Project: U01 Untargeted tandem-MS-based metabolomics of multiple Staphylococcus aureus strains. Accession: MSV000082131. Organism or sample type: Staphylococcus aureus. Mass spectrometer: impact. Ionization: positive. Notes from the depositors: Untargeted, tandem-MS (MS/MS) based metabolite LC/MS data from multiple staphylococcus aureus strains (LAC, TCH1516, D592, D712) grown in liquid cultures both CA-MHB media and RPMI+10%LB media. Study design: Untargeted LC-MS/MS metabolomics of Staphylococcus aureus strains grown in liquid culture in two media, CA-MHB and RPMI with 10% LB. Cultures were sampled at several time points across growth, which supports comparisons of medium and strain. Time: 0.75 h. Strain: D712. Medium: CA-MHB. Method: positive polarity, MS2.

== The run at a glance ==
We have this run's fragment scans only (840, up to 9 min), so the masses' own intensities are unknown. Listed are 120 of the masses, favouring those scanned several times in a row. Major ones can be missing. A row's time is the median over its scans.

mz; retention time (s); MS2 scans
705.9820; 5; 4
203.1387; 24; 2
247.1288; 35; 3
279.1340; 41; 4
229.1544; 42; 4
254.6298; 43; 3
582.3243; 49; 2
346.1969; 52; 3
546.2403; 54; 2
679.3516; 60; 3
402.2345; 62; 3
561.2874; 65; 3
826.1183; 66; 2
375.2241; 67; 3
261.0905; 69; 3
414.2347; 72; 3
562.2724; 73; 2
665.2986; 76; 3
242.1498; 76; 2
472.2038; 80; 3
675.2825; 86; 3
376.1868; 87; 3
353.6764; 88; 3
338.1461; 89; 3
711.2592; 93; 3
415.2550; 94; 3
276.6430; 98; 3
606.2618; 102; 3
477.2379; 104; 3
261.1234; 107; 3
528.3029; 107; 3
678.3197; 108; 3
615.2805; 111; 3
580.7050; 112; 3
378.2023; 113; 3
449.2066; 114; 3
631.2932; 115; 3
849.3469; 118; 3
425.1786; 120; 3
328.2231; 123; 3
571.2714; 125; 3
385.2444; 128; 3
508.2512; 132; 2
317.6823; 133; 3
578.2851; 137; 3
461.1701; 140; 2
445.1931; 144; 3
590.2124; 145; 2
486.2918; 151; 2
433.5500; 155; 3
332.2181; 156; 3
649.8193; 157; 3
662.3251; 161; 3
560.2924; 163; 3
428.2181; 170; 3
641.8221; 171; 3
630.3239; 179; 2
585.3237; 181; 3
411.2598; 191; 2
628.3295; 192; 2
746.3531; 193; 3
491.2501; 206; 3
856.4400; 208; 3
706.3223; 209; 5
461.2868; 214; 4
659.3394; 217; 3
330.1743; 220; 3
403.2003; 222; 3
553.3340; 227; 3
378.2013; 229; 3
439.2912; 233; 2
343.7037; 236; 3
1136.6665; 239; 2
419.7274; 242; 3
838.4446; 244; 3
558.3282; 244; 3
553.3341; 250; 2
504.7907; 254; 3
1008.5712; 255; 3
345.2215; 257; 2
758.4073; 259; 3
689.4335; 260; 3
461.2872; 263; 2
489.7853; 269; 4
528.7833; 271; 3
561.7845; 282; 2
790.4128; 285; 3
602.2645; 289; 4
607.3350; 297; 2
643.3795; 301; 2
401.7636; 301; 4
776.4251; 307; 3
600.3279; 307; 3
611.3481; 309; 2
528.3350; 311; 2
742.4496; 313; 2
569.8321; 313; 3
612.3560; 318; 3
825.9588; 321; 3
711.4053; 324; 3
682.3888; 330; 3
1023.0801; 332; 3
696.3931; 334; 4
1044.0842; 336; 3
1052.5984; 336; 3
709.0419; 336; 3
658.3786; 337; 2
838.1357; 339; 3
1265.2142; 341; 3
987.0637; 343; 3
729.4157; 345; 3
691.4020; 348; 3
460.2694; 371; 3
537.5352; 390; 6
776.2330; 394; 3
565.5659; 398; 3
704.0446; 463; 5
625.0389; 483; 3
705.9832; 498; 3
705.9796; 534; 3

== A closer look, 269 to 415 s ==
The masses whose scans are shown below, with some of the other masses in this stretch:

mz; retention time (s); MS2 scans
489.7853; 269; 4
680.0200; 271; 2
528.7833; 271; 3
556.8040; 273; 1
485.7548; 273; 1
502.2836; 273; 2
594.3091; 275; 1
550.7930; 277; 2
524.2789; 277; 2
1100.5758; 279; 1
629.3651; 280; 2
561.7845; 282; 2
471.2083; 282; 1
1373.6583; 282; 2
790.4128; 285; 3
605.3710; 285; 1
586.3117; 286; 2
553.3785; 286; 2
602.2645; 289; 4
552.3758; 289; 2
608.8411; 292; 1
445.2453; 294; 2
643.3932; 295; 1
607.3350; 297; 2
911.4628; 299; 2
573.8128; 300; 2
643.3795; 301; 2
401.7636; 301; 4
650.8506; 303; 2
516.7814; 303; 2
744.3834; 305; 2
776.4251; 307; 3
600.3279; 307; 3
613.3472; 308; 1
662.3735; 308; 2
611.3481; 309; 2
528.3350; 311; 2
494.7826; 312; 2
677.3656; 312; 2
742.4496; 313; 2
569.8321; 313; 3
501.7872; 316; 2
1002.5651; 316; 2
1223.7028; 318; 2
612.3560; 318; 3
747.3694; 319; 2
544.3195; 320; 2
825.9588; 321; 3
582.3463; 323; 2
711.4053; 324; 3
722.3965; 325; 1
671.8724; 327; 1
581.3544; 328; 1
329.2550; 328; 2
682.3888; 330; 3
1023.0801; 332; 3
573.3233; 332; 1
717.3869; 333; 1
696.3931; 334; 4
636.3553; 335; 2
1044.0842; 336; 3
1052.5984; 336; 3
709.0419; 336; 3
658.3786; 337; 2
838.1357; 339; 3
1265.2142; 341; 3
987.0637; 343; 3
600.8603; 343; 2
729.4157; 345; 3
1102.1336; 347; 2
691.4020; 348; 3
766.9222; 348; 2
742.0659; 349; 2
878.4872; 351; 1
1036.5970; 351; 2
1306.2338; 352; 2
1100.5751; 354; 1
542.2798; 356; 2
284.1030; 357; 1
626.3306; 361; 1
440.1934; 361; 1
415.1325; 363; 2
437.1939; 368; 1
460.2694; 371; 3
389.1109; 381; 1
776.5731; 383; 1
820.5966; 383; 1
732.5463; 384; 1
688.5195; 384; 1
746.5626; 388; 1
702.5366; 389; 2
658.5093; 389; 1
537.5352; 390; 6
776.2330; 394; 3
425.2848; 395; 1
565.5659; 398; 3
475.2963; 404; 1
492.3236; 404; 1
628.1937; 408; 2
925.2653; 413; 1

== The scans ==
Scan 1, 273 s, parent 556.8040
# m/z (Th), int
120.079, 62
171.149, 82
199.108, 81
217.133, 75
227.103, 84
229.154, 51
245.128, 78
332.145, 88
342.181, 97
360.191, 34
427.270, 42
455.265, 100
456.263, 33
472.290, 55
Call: Fragments with one fitting formula: 171.149 C9H19N2O+. Formula: undetermined. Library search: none.

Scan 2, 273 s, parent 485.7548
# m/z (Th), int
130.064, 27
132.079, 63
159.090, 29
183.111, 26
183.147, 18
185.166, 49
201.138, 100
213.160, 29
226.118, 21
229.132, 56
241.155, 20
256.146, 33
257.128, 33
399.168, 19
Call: Formula: undetermined. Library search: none.

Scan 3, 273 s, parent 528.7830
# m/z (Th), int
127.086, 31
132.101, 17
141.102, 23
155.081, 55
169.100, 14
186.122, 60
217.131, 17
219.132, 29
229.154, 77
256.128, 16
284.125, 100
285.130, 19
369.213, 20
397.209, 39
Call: Fragments with one fitting formula: 169.100 C13H13+. Formula: undetermined. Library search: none.

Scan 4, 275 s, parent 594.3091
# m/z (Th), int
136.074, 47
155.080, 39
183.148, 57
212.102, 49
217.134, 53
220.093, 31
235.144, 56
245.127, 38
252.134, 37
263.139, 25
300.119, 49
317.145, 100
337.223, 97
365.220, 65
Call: Formula: undetermined. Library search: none.

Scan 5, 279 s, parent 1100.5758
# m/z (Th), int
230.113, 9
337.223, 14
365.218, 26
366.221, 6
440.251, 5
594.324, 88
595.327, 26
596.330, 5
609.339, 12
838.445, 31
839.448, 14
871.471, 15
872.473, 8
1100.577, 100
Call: Composition C55H78N11O13+; not identified further. (p = 0.98)

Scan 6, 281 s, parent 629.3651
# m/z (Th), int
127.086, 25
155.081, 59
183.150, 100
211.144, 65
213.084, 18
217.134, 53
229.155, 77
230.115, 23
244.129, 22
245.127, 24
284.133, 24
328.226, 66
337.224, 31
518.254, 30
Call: [M+H]+ of C32H48N6O7; a weak lead is CCC(C)C(NC(=O)C1CCCN1C(=O)C(Cc1ccccc1)NC(=O)C1CCCN1C(=O)CN)C(=O)NC(C(=O)O)C(C)C or something close to it. (p = 0.51).
Structure candidates for C32H48N6O7 [M+H]+, most likely first: 0.33 CCC(C)C(NC(=O)C1CCCN1C(=O)C(Cc1ccccc1)NC(=O)C1CCCN1C(=O)CN)C(=O)NC(C(=O)O)C(C)C; 0.04 CC(C)CC(NC(=O)C1CCCN1C(=O)C(Cc1ccccc1)NC(=O)C1CCCN1C(=O)CN)C(=O)NC(C(=O)O)C(C)C (in silico); 0.63 something else
Assigned peaks: 127.086 C6H11N2O+; 155.081 C7H11N2O2+; 183.150 C10H19N2O+; 211.144 C11H19N2O2+; 217.134 C13H17N2O+; 229.155 C11H21N2O3+; 244.129 C10H18N3O4+; 245.127 C14H17N2O2+; 284.133 C11H18N5O4+; 328.226 C21H30NO2+; 518.254 C25H36N5O7+

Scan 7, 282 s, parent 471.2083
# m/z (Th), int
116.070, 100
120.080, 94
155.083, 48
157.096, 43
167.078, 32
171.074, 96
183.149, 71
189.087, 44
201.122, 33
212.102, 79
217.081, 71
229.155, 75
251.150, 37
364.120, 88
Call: Fragments with one fitting formula: 116.070 C5H10NO2+. Formula: undetermined. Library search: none.

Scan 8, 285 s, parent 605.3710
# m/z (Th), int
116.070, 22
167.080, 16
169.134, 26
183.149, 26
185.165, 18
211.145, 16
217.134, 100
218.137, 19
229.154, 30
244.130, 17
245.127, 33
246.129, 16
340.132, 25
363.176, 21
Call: Fragments with one fitting formula: 169.134 C9H17N2O+, 116.070 C5H10NO2+. Formula: undetermined. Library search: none.

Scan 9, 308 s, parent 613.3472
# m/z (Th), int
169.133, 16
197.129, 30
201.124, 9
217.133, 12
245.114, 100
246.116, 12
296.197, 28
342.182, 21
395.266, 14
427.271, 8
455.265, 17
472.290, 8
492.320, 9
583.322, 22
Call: Tentative composition C29H49N4O10+. (p = 0.51).
Assigned peaks: 169.133 C9H17N2O+; 197.129 C10H17N2O2+; 201.124 C9H17N2O3+; 217.133 C13H17N2O+; 395.266 C20H35N4O4+; 427.271 C17H39N4O8+; 472.290 C24H42NO8+

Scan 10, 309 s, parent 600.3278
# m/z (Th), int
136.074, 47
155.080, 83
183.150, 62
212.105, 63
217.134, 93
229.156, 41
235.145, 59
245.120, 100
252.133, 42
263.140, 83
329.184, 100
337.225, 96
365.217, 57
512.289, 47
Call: Formula: undetermined. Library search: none.

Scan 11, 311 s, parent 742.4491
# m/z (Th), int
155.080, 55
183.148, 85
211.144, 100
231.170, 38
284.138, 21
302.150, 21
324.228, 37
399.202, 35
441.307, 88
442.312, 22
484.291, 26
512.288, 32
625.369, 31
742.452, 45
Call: [M+H]+ of C38H59N7O8; a weak lead is CCC(C)C(NC(=O)C(NC(=O)C1CCCN1C(=O)C(Cc1ccccc1)NC(=O)C1CCCN1C(=O)CN)C(C)CC)C(=O)NC(C(=O)O)C(C)C or something close to it. (p = 0.52). Likely class: Polypeptides.
Structure candidates for C38H59N7O8 [M+H]+, most likely first: 0.42 CCC(C)C(NC(=O)C(NC(=O)C1CCCN1C(=O)C(Cc1ccccc1)NC(=O)C1CCCN1C(=O)CN)C(C)CC)C(=O)NC(C(=O)O)C(C)C; 0.12 CCC(C)C(NC(=O)C1CCCN1C(=O)C(Cc1ccccc1)NC(=O)C1CCCN1C(=O)CN)C(=O)NC(CC(C)C)C(=O)NC(C(=O)O)C(C)C; 0.46 something else
Assigned peaks: 155.080 C7H11N2O2+; 183.148 C10H19N2O+; 211.144 C11H19N2O2+; 231.170 C11H23N2O3+; 284.138 C16H18N3O2+; 302.150 C16H20N3O3+; 512.288 C27H38N5O5+; 742.452 C38H60N7O8+ precursor

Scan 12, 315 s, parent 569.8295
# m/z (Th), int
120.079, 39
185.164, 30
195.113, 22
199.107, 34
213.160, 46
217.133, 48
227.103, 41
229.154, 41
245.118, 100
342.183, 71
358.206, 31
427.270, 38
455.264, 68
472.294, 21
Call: Formula: undetermined. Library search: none.

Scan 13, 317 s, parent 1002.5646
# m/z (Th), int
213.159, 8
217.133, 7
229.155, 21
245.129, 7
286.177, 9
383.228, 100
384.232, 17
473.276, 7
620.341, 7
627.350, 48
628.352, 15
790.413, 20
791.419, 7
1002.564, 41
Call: Ion C52H76N9O11+, likely [M+H]+ of C52H75N9O11; structure open. (p = 0.88).
Assigned peaks: 213.159 C11H21N2O2+; 217.133 C13H17N2O+; 229.155 C11H21N2O3+; 1002.564 C52H76N9O11+ precursor

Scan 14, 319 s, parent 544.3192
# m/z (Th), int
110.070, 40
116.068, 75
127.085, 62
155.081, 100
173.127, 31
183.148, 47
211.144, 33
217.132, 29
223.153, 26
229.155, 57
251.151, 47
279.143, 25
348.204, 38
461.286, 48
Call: Formula: undetermined. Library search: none.

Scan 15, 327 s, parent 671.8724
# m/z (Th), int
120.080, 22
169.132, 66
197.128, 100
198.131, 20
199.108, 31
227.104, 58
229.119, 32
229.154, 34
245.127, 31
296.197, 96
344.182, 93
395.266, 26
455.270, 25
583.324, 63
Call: Fragments with one fitting formula: 120.080 C8H10N+. Commonly read as 120.080 (phenylalanine immonium), though other structures fit. Formula: undetermined. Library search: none.

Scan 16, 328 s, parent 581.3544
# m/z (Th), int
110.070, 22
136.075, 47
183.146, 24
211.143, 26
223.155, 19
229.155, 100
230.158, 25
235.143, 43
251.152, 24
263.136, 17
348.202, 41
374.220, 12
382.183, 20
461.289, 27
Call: Formula: undetermined. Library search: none.

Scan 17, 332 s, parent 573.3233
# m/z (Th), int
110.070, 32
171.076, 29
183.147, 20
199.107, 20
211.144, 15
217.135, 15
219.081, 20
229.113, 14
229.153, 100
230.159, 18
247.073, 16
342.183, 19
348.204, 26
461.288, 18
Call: Formula: undetermined. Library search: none.

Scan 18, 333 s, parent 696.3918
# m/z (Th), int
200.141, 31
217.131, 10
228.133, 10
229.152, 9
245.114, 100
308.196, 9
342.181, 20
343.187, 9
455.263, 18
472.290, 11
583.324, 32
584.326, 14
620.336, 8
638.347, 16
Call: Formula: undetermined. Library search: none.

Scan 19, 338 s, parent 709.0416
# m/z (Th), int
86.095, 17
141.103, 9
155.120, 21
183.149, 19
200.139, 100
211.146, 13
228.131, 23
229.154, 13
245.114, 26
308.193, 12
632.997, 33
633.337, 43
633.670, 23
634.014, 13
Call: Fragments with one fitting formula: 141.103 C7H13N2O+, 86.095 C5H12N+. Commonly read as 86.095 (leucine or isoleucine immonium), though other structures fit. Formula: undetermined. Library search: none.

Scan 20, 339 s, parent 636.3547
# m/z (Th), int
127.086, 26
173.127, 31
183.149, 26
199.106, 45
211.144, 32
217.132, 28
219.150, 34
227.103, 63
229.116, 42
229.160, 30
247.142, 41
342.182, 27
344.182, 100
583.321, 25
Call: Formula: undetermined. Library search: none.

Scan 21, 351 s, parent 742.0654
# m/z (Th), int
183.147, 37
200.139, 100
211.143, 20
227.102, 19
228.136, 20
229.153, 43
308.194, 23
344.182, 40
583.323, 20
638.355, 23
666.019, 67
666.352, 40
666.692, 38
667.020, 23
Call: Formula: undetermined. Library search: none.

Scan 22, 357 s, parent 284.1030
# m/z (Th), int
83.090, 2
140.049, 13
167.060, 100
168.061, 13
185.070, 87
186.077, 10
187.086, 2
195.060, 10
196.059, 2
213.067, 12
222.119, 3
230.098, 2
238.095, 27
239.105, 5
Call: Tentatively 2-(9H-pyrido[3,4-b]indole-3-carbonylamino)propanoic acid, CC(NC(=O)c1cc2c(cn1)[nH]c1ccccc12)C(=O)O (C15H13N3O3, [M+H]+). (p = 0.51).
Structure candidates for C15H13N3O3 [M+H]+, most likely first: 0.51 2-(9H-pyrido[3,4-b]indole-3-carbonylamino)propanoic acid, CC(NC(=O)c1cc2c(cn1)[nH]c1ccccc12)C(=O)O; 0.08 CC(NC(=O)c1nccc2c1[nH]c1ccccc12)C(=O)O (in silico); 0.41 something else
Assigned peaks: 140.049 C10H6N+; 167.060 C11H7N2+; 185.070 C11H9N2O+ loss of C4H5NO2; 238.095 C14H12N3O+ loss of CH2O2

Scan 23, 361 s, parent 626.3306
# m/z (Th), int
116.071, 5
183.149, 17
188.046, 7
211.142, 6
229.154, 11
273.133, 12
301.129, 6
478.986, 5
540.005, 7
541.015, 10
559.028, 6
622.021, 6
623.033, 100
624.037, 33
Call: Ion C31H44N7O7+, likely [M+H]+ of C31H43N7O7; structure open. Much of the strong signal is not assigned to this ion.

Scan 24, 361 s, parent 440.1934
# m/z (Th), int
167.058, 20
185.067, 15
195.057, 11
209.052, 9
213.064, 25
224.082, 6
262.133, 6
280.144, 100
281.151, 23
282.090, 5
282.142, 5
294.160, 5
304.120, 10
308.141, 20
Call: Ion C22H26N5O5+, likely [M+H]+ of C22H25N5O5; structure open. (p = 0.76).
Structure candidates for C22H25N5O5 [M+H]+, most likely first: 0.18 CC(C)CC(NC(=O)c1cc2c(cn1)[nH]c1ccccc12)C(=O)NC(CC(N)=O)C(=O)O (in silico); 0.82 something else
Assigned peaks: 213.064 C12H9N2O2+; 224.082 C13H10N3O+; 262.133 C17H16N3+; 281.151 C19H21O2+; 282.090 C20H12NO+; 282.142 C13H20N3O4+; 294.160 C18H20N3O+; 304.120 C17H14N5O+

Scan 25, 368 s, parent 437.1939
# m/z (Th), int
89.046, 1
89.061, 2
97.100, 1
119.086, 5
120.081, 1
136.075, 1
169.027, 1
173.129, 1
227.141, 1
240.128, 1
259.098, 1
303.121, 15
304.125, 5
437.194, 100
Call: Ion C24H30NaO6+, likely [M+Na]+ of C24H30O6; structure open. This scan alone may not settle the call. (p = 0.91).
Structure candidates for C24H30O6 [M+Na]+, most likely first: 0.21 Dimethyldibenzylidene sorbitol, Cc1ccc(C2OC3COC(c4ccc(C)c(C)c4)OC3C(C(O)CO)O2)cc1C; 0.05 CCc1ccc(C2OC3COC(c4ccc(CC)cc4)OC3C(C(O)CO)O2)cc1; 0.04 Cc1ccc(C2OC3COC(c4ccc(C)cc4C)OC3C(C(O)CO)O2)c(C)c1; 0.04 Cc1ccc(C2OCC(C3OC(c4ccc(C)c(C)c4)OC3C(O)CO)O2)cc1C; 0.66 something else
Assigned peaks: 97.100 C7H13+; 119.086 C9H11+; 437.194 C24H30NaO6+ precursor

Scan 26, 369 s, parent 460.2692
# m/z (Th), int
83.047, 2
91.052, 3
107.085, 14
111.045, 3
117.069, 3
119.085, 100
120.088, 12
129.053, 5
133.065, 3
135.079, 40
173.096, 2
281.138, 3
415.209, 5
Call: Composition C26H38NO6+; not identified further. This scan alone may not settle the call. (p = 0.95).
Assigned peaks: 107.085 C8H11+; 119.085 C9H11+; 129.053 C6H9O3+; 135.079 C9H11O+; 415.209 C24H31O6+ loss of C2H7N

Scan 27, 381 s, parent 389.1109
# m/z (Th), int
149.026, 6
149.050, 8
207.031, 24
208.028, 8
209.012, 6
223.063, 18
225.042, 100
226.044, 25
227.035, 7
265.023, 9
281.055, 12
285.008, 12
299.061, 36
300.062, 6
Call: Reads as siloxane background ion. (p = 0.51)

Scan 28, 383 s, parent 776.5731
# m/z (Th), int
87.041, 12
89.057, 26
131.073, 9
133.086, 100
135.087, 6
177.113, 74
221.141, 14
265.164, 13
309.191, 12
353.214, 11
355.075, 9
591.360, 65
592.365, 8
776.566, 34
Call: Tentative composition C38H82NO14+. (p = 0.50). Likely class: Organooxygen compounds.
Structure candidates for C38H78O14 [M+NH4]+, most likely first: 0.42 CCCCCCCCCCCCOCCOCCOCCOCCOCCOCCOCCOCCOCCOCCOCCOCCOCCO; 0.58 something else
Assigned peaks: 133.086 C6H13O3+; 177.113 C8H17O4+; 265.164 C12H25O6+; 309.191 C14H29O7+; 353.214 C16H33O8+; 591.360 C26H55O14+; 776.566 C38H82NO14+ precursor

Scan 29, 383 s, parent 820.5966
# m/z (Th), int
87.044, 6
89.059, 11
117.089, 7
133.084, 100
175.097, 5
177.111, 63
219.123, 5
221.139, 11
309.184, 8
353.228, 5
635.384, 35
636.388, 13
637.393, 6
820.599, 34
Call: Fragments with one fitting formula: 89.059 C4H9O2+, 87.044 C4H7O2+. Formula: undetermined. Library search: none.

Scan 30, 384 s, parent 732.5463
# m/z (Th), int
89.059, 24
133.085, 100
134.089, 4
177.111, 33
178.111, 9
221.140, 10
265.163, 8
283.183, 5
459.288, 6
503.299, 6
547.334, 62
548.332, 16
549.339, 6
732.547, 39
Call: Ion C36H78NO13+, likely [M+NH4]+ of C36H74O13; structure open. (p = 0.83). Likely class: Organooxygen compounds.
Structure candidates for C36H74O13 [M+NH4]+, most likely first: 0.24 CCCCCCCCCCCCOCCOCCOCCOCCOCCOCCOCCOCCOCCOCCOCCOCCO; 0.04 CCCCCCCCCCC(C)OCCOCCOCCOCCOCCOCCOCCOCCOCCOCCOCCOCCO (in silico); 0.72 something else
Assigned peaks: 89.059 C4H9O2+; 133.085 C6H13O3+; 177.111 C8H17O4+; 265.163 C12H25O6+; 547.334 C24H51O13+; 732.547 C36H78NO13+ precursor

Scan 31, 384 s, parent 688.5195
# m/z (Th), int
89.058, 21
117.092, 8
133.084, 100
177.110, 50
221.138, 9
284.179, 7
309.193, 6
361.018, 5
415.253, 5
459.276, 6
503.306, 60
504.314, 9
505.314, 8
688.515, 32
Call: Ion C34H74NO12+, likely [M+NH4]+ of C34H70O12; structure open. (p = 0.74).
Assigned peaks: 89.058 C4H9O2+; 133.084 C6H13O3+; 177.110 C8H17O4+; 221.138 C10H21O5+; 415.253 C18H39O10+; 459.276 C20H43O11+; 503.306 C22H47O12+; 688.515 C34H74NO12+ precursor

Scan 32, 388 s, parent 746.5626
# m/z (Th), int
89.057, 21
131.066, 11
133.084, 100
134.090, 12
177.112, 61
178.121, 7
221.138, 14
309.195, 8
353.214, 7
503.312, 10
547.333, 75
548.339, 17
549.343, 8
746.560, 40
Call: Ion C37H80NO13+, likely [M+NH4]+ of C37H76O13; structure open. (p = 0.73).
Structure candidates for C37H76O13 [M+NH4]+, most likely first: 0.09 CCCCCCCCCCCCCOCCOCCOCCOCCOCCOCCOCCOCCOCCOCCOCCOCCO; 0.06 CCCCCCCCCCCC(C)OCCOCCOCCOCCOCCOCCOCCOCCOCCOCCOCCOCCO (in silico); 0.85 something else
Assigned peaks: 133.084 C6H13O3+; 177.112 C8H17O4+; 178.121 C11H16NO+; 221.138 C10H21O5+; 353.214 C16H33O8+; 547.333 C24H51O13+; 746.560 C37H80NO13+ precursor

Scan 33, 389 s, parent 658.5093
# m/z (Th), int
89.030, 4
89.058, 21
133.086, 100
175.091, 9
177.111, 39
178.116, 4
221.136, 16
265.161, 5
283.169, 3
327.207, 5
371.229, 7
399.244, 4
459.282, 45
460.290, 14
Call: Ion C33H72NO11+, likely [M+NH4]+ of C33H68O11; structure open. (p = 0.73).
Structure candidates for C33H68O11 [M+NH4]+, most likely first: 0.18 CCCCCCCCCCCC(C)OCCOCCOCCOCCOCCOCCOCCOCCOCCOCCO; 0.11 C13-Alcohol-10-ethoxylate, CCCCCCCCCCCCCOCCOCCOCCOCCOCCOCCOCCOCCOCCOCCO; 0.71 something else
Assigned peaks: 89.058 C4H9O2+; 133.086 C6H13O3+; 177.111 C8H17O4+; 221.136 C10H21O5+; 371.229 C16H35O9+; 459.282 C20H43O11+

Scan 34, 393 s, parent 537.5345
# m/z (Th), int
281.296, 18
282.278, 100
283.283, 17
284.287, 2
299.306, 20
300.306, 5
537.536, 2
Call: [M+H]+ of C34H68N2O2; a weak lead is N-[2-(hexadecanoylamino)ethyl]hexadecanamide, CCCCCCCCCCCCCCCC(=O)NCCNC(=O)CCCCCCCCCCCCCCC or something close to it. (p = 0.68). Likely class: Fatty Acyls.
Assigned peaks: 281.296 C18H37N2+; 282.278 C18H36NO+; 299.306 C18H39N2O+; 537.536 C34H69N2O2+ precursor

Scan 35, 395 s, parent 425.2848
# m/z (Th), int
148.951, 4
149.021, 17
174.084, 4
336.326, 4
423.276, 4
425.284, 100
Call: Ion C19H41N2O8+, likely [M+H]+ of C19H40N2O8; structure open. This scan alone may not settle the call. (p = 0.77).
Structure candidates for C19H40N2O8 [M+H]+, most likely first: 0.38 CC(C)(C)OC(=O)NCCOCCOCCOCCOCCOCCOCCN; 0.62 something else
Assigned peaks: 149.021 C8H5O3+; 425.284 C19H41N2O8+ precursor

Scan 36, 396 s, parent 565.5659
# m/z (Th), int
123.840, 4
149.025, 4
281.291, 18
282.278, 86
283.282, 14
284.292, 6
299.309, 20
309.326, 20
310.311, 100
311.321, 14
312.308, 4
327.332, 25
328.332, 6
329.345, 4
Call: Likely N-[2-(hexadecanoylamino)ethyl]octadecanamide, CCCCCCCCCCCCCCCCCC(=O)NCCNC(=O)CCCCCCCCCCCCCCC or a close isomer (C36H72N2O2, [M+H]+). This scan alone may not settle the call. (p = 0.71).
Assigned peaks: 282.278 C18H36NO+; 284.292 C18H38NO+; 309.326 C20H41N2+; 310.311 C20H40NO+

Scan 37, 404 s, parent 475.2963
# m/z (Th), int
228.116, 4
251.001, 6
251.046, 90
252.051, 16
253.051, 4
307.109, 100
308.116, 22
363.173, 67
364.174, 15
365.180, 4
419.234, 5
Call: Ion C28H44O4P+, likely [M+H]+ of C28H43O4P; structure open. (p = 0.90). Likely class: Organic phosphoric acids and derivatives.
Assigned peaks: 307.109 C16H20O4P+; 363.173 C20H28O4P+; 419.234 C24H36O4P+ loss of C4H8

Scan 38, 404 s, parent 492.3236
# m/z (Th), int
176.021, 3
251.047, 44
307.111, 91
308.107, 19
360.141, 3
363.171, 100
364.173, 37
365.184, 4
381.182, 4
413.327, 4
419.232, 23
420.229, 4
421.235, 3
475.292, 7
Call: Comes out with scan 37, and the two masses fit one molecule, C28H43O4P, as [M+H]+ there and [M+NH4]+ here. Tentatively bis(2,4-ditert-butylphenyl) hydrogen phosphate, CC(C)(C)c1ccc(OP(=O)(O)Oc2ccc(C(C)(C)C)cc2C(C)(C)C)c(C(C)(C)C)c1 (C28H43O4P, [M+NH4]+). (p = 0.63). Likely class: Organic phosphoric acids and derivatives.
Structure candidates for C28H43O4P [M+NH4]+, most likely first: 0.63 bis(2,4-ditert-butylphenyl) hydrogen phosphate, CC(C)(C)c1ccc(OP(=O)(O)Oc2ccc(C(C)(C)C)cc2C(C)(C)C)c(C(C)(C)C)c1; 0.04 bis(2,6-ditert-butylphenyl) hydrogen phosphate, CC(C)(C)c1cccc(C(C)(C)C)c1OP(=O)(O)Oc1c(C(C)(C)C)cccc1C(C)(C)C; 0.03 bis(3,5-ditert-butylphenyl) hydrogen phosphate, CC(C)(C)c1cc(OP(=O)(O)Oc2cc(C(C)(C)C)cc(C(C)(C)C)c2)cc(C(C)(C)C)c1; 0.30 something else
Assigned peaks: 307.111 C16H20O4P+; 363.171 C20H28O4P+; 419.232 C24H36O4P+ loss of C4H11N; 475.292 C28H44O4P+ loss of NH3

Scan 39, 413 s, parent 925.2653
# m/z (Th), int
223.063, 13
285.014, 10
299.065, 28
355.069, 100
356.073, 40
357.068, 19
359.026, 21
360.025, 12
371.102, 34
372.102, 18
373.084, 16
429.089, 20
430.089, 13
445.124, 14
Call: Reads as siloxane background ion. (p = 0.95)

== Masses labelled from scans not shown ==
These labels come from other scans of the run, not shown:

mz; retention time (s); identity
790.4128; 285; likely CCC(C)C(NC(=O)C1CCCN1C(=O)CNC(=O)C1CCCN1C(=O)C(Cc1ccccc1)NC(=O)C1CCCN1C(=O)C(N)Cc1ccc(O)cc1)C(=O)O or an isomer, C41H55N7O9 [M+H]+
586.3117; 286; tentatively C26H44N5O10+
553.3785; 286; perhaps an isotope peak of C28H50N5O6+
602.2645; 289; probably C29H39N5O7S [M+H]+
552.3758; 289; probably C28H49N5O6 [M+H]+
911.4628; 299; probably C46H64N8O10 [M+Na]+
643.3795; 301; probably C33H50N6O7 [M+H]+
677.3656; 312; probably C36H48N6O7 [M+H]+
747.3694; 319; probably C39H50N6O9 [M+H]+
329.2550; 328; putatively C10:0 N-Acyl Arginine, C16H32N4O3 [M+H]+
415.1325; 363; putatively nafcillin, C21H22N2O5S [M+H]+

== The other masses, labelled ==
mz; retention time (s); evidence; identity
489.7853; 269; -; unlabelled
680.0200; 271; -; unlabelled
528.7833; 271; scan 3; unlabelled
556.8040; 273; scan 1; unlabelled
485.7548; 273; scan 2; unlabelled
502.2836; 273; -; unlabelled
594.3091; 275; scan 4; unlabelled
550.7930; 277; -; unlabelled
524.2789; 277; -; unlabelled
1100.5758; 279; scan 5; C55H78N11O13+
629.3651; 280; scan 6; tentatively CCC(C)C(NC(=O)C1CCCN1C(=O)C(Cc1ccccc1)NC(=O)C1CCCN1C(=O)CN)C(=O)NC(C(=O)O)C(C)C or an isomer, C32H48N6O7 [M+H]+
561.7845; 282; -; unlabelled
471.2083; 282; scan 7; unlabelled
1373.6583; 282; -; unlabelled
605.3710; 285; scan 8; unlabelled
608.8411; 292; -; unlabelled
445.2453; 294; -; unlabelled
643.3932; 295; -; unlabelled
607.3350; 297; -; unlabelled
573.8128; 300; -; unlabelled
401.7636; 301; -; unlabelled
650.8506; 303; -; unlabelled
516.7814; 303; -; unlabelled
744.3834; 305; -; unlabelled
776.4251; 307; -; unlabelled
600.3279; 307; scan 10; unlabelled
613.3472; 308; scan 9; tentatively C29H49N4O10+
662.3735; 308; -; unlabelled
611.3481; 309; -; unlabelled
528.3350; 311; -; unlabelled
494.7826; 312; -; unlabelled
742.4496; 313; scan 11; tentatively CCC(C)C(NC(=O)C(NC(=O)C1CCCN1C(=O)C(Cc1ccccc1)NC(=O)C1CCCN1C(=O)CN)C(C)CC)C(=O)NC(C(=O)O)C(C)C or an isomer, C38H59N7O8 [M+H]+
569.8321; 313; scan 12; unlabelled
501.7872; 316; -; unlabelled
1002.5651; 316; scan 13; probably C52H75N9O11 [M+H]+
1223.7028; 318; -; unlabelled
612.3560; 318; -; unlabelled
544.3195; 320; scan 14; unlabelled
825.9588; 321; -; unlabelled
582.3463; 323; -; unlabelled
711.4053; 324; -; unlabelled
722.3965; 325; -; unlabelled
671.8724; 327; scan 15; unlabelled
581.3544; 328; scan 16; unlabelled
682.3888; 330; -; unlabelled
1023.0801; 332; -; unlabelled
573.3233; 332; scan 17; unlabelled
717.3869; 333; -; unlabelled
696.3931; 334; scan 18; unlabelled
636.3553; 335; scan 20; unlabelled
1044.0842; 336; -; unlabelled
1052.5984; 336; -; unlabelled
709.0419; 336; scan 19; unlabelled
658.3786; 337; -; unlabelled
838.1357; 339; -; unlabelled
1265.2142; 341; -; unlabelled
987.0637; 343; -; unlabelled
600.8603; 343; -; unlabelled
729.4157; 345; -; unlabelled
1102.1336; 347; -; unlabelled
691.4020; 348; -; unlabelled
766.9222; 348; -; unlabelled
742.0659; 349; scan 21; unlabelled
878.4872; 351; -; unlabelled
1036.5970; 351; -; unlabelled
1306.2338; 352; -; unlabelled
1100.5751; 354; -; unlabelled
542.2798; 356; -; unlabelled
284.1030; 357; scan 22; tentatively 2-(9H-pyrido[3,4-b]indole-3-carbonylamino)propanoic acid, C15H13N3O3 [M+H]+
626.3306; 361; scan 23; probably C31H43N7O7 [M+H]+ (the spectrum may be mixed)
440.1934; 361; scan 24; probably C22H25N5O5 [M+H]+
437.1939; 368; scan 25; probably C24H30O6 [M+Na]+
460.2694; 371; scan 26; probably C26H38NO6+
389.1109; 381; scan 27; probably a siloxane background ion
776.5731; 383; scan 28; tentatively C38H82NO14+
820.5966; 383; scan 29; unlabelled
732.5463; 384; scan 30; probably C36H74O13 [M+NH4]+
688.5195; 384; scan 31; probably C34H70O12 [M+NH4]+
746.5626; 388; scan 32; probably C37H76O13 [M+NH4]+
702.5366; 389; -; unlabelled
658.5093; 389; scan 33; probably C33H68O11 [M+NH4]+
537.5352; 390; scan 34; tentatively N-[2-(hexadecanoylamino)ethyl]hexadecanamide or an isomer, C34H68N2O2 [M+H]+, usually a lab contaminant
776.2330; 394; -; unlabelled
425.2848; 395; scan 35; probably C19H40N2O8 [M+H]+
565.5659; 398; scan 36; likely N-[2-(hexadecanoylamino)ethyl]octadecanamide or an isomer, C36H72N2O2 [M+H]+, usually a lab contaminant
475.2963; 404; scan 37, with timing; probably [M+H]+ of the molecule that gives 492.3236 (C28H43O4P), usually a lab contaminant
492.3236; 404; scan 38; tentatively bis(2,4-ditert-butylphenyl) hydrogen phosphate, C28H43O4P [M+NH4]+, usually a lab contaminant
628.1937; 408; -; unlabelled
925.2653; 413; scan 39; probably a siloxane background ion

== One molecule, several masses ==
- At 404 s, 2 masses probably come from one molecule, tentatively bis(2,4-ditert-butylphenyl) hydrogen phosphate (C28H43O4P), usually a lab contaminant: 492.3236 [M+NH4]+ and 475.2963 [M+H]+.